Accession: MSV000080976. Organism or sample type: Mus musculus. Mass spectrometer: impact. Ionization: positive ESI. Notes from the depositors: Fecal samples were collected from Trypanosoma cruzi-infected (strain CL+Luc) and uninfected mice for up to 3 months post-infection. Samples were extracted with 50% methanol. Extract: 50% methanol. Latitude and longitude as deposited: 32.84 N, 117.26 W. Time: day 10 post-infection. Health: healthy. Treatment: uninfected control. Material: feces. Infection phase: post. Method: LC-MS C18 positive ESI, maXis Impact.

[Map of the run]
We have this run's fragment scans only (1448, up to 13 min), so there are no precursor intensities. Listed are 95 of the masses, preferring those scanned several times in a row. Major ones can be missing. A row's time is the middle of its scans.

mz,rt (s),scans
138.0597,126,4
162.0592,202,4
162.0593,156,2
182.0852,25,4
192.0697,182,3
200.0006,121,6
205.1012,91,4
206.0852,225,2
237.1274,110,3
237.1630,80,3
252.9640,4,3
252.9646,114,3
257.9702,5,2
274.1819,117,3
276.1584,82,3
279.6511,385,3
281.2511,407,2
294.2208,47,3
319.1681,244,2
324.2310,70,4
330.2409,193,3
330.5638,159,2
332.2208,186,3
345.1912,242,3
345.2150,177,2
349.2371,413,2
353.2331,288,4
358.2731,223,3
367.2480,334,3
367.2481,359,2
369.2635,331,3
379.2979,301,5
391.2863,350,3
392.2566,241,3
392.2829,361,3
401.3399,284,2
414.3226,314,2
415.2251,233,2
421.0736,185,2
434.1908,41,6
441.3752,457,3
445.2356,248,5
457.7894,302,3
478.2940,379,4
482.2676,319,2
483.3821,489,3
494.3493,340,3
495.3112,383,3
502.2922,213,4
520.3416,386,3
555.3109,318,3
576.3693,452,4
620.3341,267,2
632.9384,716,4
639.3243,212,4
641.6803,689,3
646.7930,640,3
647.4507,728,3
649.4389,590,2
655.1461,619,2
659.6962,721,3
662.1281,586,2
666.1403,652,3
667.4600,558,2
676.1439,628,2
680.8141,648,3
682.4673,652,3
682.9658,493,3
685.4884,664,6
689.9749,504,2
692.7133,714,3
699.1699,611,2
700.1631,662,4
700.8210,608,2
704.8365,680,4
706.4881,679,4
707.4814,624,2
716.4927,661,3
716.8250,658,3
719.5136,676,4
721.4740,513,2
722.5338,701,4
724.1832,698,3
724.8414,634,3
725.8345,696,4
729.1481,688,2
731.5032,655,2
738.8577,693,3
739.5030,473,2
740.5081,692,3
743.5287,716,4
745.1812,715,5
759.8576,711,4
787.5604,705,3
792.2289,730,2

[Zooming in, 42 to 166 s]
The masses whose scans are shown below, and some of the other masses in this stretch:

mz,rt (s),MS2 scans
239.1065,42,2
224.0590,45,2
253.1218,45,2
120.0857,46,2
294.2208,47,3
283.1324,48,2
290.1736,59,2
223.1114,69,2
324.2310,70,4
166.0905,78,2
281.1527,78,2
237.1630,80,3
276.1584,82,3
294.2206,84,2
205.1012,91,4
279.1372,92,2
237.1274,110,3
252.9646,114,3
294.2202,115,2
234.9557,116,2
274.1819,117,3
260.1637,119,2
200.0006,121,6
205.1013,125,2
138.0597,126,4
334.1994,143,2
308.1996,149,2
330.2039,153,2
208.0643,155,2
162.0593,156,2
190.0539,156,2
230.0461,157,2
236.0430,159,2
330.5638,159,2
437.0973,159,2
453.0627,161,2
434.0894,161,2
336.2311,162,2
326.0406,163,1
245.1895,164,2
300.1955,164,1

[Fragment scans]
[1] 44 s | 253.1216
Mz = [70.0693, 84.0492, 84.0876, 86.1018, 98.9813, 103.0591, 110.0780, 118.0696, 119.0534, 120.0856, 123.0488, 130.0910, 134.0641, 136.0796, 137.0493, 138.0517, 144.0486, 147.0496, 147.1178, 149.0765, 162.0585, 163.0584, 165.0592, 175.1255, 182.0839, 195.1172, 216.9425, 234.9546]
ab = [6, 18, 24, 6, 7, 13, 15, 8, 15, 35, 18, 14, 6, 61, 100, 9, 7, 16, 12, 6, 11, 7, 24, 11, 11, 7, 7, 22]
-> Best ion formula, uncertain: C12H17N2O4+. This spectrum alone may not be enough to confirm it. Some main peaks are unassigned, so the spectrum may be mixed.

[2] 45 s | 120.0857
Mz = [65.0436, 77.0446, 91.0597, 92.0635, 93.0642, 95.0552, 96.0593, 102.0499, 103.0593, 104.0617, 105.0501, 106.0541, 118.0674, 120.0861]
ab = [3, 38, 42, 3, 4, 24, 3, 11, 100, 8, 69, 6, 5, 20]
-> Best ion formula, uncertain: C5H14NS+. This spectrum alone may not be enough to confirm it. Some main peaks are unassigned, so the spectrum may be mixed.

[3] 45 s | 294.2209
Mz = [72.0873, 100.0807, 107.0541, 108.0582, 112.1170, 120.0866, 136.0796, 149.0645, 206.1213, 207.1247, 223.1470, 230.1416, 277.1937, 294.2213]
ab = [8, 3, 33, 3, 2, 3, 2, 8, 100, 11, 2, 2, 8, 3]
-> Candidate ion formulas, none certain: C13H32N3O2S+, score 0.54. Top candidate: [M+H]+ of C13H31N3O2S. If C13H32N3O2S+: peaks explained: 277.1937 C13H29N2O2S+, 206.1213 C9H20NO2S+, 149.0645 C6H13O2S+, 107.0541 C4H11OS+. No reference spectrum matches.

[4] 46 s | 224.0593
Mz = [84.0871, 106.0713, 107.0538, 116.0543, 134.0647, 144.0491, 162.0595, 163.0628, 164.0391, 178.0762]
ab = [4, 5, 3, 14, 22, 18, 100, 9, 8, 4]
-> Best ion formula, uncertain: C7H14NO5S+. Another ion of the same compound would help confirm this.
Annotated peaks: 116.0543 = C5H10NS+; 134.0647 = C5H12NOS+ (C2H2O4 lost); 144.0491 = C6H10NOS+ (CH4O4 lost); 162.0595 = C6H12NO2S+ (CH2O3 lost); 164.0391 = C5H10NO3S+ (C2H4O2 lost)

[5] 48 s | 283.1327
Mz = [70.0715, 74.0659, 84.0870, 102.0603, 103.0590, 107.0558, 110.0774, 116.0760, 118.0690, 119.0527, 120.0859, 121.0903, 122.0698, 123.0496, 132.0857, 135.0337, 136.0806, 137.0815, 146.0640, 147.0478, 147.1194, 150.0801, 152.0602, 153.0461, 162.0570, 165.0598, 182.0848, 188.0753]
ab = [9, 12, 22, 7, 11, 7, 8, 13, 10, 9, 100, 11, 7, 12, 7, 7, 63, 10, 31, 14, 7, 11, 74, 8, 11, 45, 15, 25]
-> Best ion formula, uncertain: C13H19N2O5+. Some main peaks are unassigned, so the spectrum may be mixed.

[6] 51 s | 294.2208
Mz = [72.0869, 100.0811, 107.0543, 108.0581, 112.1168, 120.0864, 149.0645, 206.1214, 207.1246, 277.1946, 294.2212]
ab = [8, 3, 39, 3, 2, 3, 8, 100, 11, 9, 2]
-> Best ion formula, uncertain: C16H28N3O2+. This scan alone may not settle the call. Some main peaks are unassigned, so the spectrum may be mixed.

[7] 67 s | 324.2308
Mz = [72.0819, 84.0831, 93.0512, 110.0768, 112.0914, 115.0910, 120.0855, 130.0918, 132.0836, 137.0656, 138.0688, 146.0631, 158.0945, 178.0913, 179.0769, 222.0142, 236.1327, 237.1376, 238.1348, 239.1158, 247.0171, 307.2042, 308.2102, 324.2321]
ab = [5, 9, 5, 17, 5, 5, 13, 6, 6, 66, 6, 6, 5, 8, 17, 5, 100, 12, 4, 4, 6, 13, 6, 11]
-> Ion C17H30N3O3+, likely [M+H]+ of C17H29N3O3; structure open. Some main peaks are unassigned, so the spectrum may be mixed.

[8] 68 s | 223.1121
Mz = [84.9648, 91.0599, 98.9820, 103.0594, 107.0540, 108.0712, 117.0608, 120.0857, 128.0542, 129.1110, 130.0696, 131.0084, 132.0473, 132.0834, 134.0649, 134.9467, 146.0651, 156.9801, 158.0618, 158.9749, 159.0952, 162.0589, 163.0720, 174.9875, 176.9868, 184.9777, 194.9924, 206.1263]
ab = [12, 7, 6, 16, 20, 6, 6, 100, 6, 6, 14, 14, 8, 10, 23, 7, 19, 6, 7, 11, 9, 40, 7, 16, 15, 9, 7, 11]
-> Candidate ion formulas, none certain: C8H19N2O3S+, score 0.17. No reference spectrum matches.

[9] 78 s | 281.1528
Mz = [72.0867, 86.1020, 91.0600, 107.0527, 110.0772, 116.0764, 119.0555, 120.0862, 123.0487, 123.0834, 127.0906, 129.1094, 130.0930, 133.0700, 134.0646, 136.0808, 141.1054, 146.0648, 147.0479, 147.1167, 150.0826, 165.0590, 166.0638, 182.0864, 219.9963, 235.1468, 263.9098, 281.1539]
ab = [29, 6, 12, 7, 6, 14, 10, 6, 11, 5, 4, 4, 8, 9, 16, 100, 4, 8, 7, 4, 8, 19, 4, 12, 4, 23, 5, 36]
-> Best ion formula, uncertain: C14H21N2O4+. Some main peaks are unassigned, so the spectrum may be mixed.

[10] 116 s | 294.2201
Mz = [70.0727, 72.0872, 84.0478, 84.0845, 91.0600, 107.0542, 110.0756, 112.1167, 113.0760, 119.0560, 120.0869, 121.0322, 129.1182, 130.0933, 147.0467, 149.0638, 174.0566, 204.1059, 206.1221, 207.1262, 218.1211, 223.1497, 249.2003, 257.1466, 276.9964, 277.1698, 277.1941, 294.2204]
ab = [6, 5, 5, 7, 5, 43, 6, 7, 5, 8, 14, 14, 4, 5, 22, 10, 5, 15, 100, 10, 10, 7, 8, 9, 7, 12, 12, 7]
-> Losses from the precursor: NH3 to 277.1941. Candidate ion formulas, none certain: C13H32N3O2S+, score 0.26. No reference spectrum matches.

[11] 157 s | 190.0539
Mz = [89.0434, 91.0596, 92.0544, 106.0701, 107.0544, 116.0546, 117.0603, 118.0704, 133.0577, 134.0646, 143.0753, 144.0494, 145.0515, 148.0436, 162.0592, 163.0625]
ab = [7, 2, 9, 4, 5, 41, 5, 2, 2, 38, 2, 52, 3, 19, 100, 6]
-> Likely metal adduct ion.

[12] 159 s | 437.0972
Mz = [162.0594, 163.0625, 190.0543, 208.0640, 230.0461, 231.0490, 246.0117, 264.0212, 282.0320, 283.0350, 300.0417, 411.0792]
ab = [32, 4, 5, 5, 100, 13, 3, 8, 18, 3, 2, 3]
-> Best ion formula, uncertain: C20H18N2NaO8+.
Annotated peaks: 230.0461 = C12H8NO4+

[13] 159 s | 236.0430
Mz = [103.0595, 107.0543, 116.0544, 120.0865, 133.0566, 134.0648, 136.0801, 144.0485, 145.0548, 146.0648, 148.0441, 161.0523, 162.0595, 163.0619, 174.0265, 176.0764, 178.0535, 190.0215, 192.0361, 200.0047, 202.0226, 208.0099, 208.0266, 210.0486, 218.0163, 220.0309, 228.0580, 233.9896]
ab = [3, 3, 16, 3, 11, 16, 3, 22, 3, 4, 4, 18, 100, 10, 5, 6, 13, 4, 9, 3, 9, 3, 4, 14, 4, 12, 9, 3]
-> Candidate ion formulas, none certain: C8H14NO3S2+, score 0.24. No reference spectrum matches.

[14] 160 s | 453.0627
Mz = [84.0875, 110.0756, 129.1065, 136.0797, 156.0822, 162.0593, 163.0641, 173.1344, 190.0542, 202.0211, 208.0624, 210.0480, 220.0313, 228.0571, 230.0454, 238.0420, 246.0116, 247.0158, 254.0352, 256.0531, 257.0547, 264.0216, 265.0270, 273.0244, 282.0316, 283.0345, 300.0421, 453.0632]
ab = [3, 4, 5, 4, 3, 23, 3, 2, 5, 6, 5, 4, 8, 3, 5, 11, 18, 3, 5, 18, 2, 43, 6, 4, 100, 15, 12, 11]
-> Candidate ion formulas, none certain: C18H17N2O10S+, score 0.17. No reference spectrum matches.

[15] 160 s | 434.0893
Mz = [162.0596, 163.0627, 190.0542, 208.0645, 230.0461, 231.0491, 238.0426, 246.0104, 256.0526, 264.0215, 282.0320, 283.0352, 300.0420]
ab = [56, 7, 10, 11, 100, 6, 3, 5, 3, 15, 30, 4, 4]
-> Candidate ion formulas, none certain: C15H20N3O10S+, score 0.25. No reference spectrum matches.

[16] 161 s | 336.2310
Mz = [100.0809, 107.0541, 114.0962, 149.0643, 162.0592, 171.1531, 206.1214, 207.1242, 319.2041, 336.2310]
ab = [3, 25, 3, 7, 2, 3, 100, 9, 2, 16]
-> Best ion formula, uncertain: C18H30N3O3+. This scan alone may not settle the call. Some main peaks are unassigned, so the spectrum may be mixed.

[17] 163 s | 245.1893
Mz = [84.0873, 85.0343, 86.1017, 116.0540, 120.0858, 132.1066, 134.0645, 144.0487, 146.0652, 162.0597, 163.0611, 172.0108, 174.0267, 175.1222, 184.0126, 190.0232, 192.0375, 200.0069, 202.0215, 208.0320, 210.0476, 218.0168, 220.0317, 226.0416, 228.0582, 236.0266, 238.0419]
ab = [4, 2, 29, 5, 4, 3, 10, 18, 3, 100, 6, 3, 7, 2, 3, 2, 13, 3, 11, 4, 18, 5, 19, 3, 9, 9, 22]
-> Best ion formula, uncertain: C12H25N2O3+. This scan alone may not settle the call. Some main peaks are unassigned, so the spectrum may be mixed.

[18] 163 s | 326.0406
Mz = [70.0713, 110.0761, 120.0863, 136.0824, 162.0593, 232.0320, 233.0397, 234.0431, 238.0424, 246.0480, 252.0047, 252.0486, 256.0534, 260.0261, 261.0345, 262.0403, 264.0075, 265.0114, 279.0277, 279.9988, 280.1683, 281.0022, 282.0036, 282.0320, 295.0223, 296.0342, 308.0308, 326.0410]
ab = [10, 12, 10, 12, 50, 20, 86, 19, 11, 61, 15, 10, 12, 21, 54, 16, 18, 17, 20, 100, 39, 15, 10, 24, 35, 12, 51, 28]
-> The ion is C11H12N5O3S2+.

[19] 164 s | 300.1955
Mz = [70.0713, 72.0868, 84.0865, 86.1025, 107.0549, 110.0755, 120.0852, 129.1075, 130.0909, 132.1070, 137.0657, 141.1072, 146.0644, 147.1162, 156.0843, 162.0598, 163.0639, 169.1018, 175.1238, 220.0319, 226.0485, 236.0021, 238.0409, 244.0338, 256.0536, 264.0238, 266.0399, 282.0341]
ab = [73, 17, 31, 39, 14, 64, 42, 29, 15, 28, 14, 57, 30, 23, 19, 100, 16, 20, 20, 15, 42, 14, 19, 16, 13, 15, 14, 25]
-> Best ion formula, uncertain: C14H26N3O4+. This scan alone may not settle the call. Some main peaks are unassigned, so the spectrum may be mixed.

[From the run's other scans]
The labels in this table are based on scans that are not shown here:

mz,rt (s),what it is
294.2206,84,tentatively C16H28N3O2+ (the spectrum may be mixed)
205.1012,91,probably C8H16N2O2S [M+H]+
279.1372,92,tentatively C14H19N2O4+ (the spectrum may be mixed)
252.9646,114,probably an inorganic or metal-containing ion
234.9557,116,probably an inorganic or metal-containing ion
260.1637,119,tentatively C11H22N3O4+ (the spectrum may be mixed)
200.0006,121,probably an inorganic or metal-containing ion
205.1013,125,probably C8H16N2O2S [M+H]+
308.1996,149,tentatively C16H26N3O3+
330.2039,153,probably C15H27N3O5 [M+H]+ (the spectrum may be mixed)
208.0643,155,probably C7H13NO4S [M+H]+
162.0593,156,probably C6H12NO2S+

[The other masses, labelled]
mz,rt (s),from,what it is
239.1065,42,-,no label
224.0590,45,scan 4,tentatively C7H14NO5S+
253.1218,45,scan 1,tentatively C12H17N2O4+ (the spectrum may be mixed)
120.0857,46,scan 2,tentatively C5H14NS+ (the spectrum may be mixed)
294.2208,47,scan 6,tentatively C16H28N3O2+ (the spectrum may be mixed)
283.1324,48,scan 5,tentatively C13H19N2O5+ (the spectrum may be mixed)
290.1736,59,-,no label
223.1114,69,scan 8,no label
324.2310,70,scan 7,probably C17H29N3O3 [M+H]+ (the spectrum may be mixed)
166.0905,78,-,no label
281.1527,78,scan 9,tentatively C14H21N2O4+ (the spectrum may be mixed)
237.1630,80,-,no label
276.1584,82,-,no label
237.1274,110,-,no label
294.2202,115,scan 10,no label
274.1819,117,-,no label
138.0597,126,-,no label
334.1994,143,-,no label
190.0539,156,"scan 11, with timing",probably [M+H-H2O]+ of the molecule that gives 208.0643 (C7H13NO4S)
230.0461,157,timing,probably [M+Na]+ of the molecule that gives 208.0643 (C7H13NO4S)
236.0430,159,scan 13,no label
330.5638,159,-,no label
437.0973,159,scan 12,tentatively C20H18N2NaO8+
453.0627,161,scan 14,no label
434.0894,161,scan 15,no label
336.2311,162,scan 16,tentatively C18H30N3O3+ (the spectrum may be mixed)
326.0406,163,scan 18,probably C11H12N5O3S2+
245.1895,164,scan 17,tentatively C12H25N2O3+ (the spectrum may be mixed)
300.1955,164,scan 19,tentatively C14H26N3O4+ (the spectrum may be mixed)

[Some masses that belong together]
- At 155 s, 3 masses probably come from one molecule, C7H13NO4S: 208.0643 [M+H]+, 230.0461 [M+Na]+ and 190.0539 [M+H-H2O]+.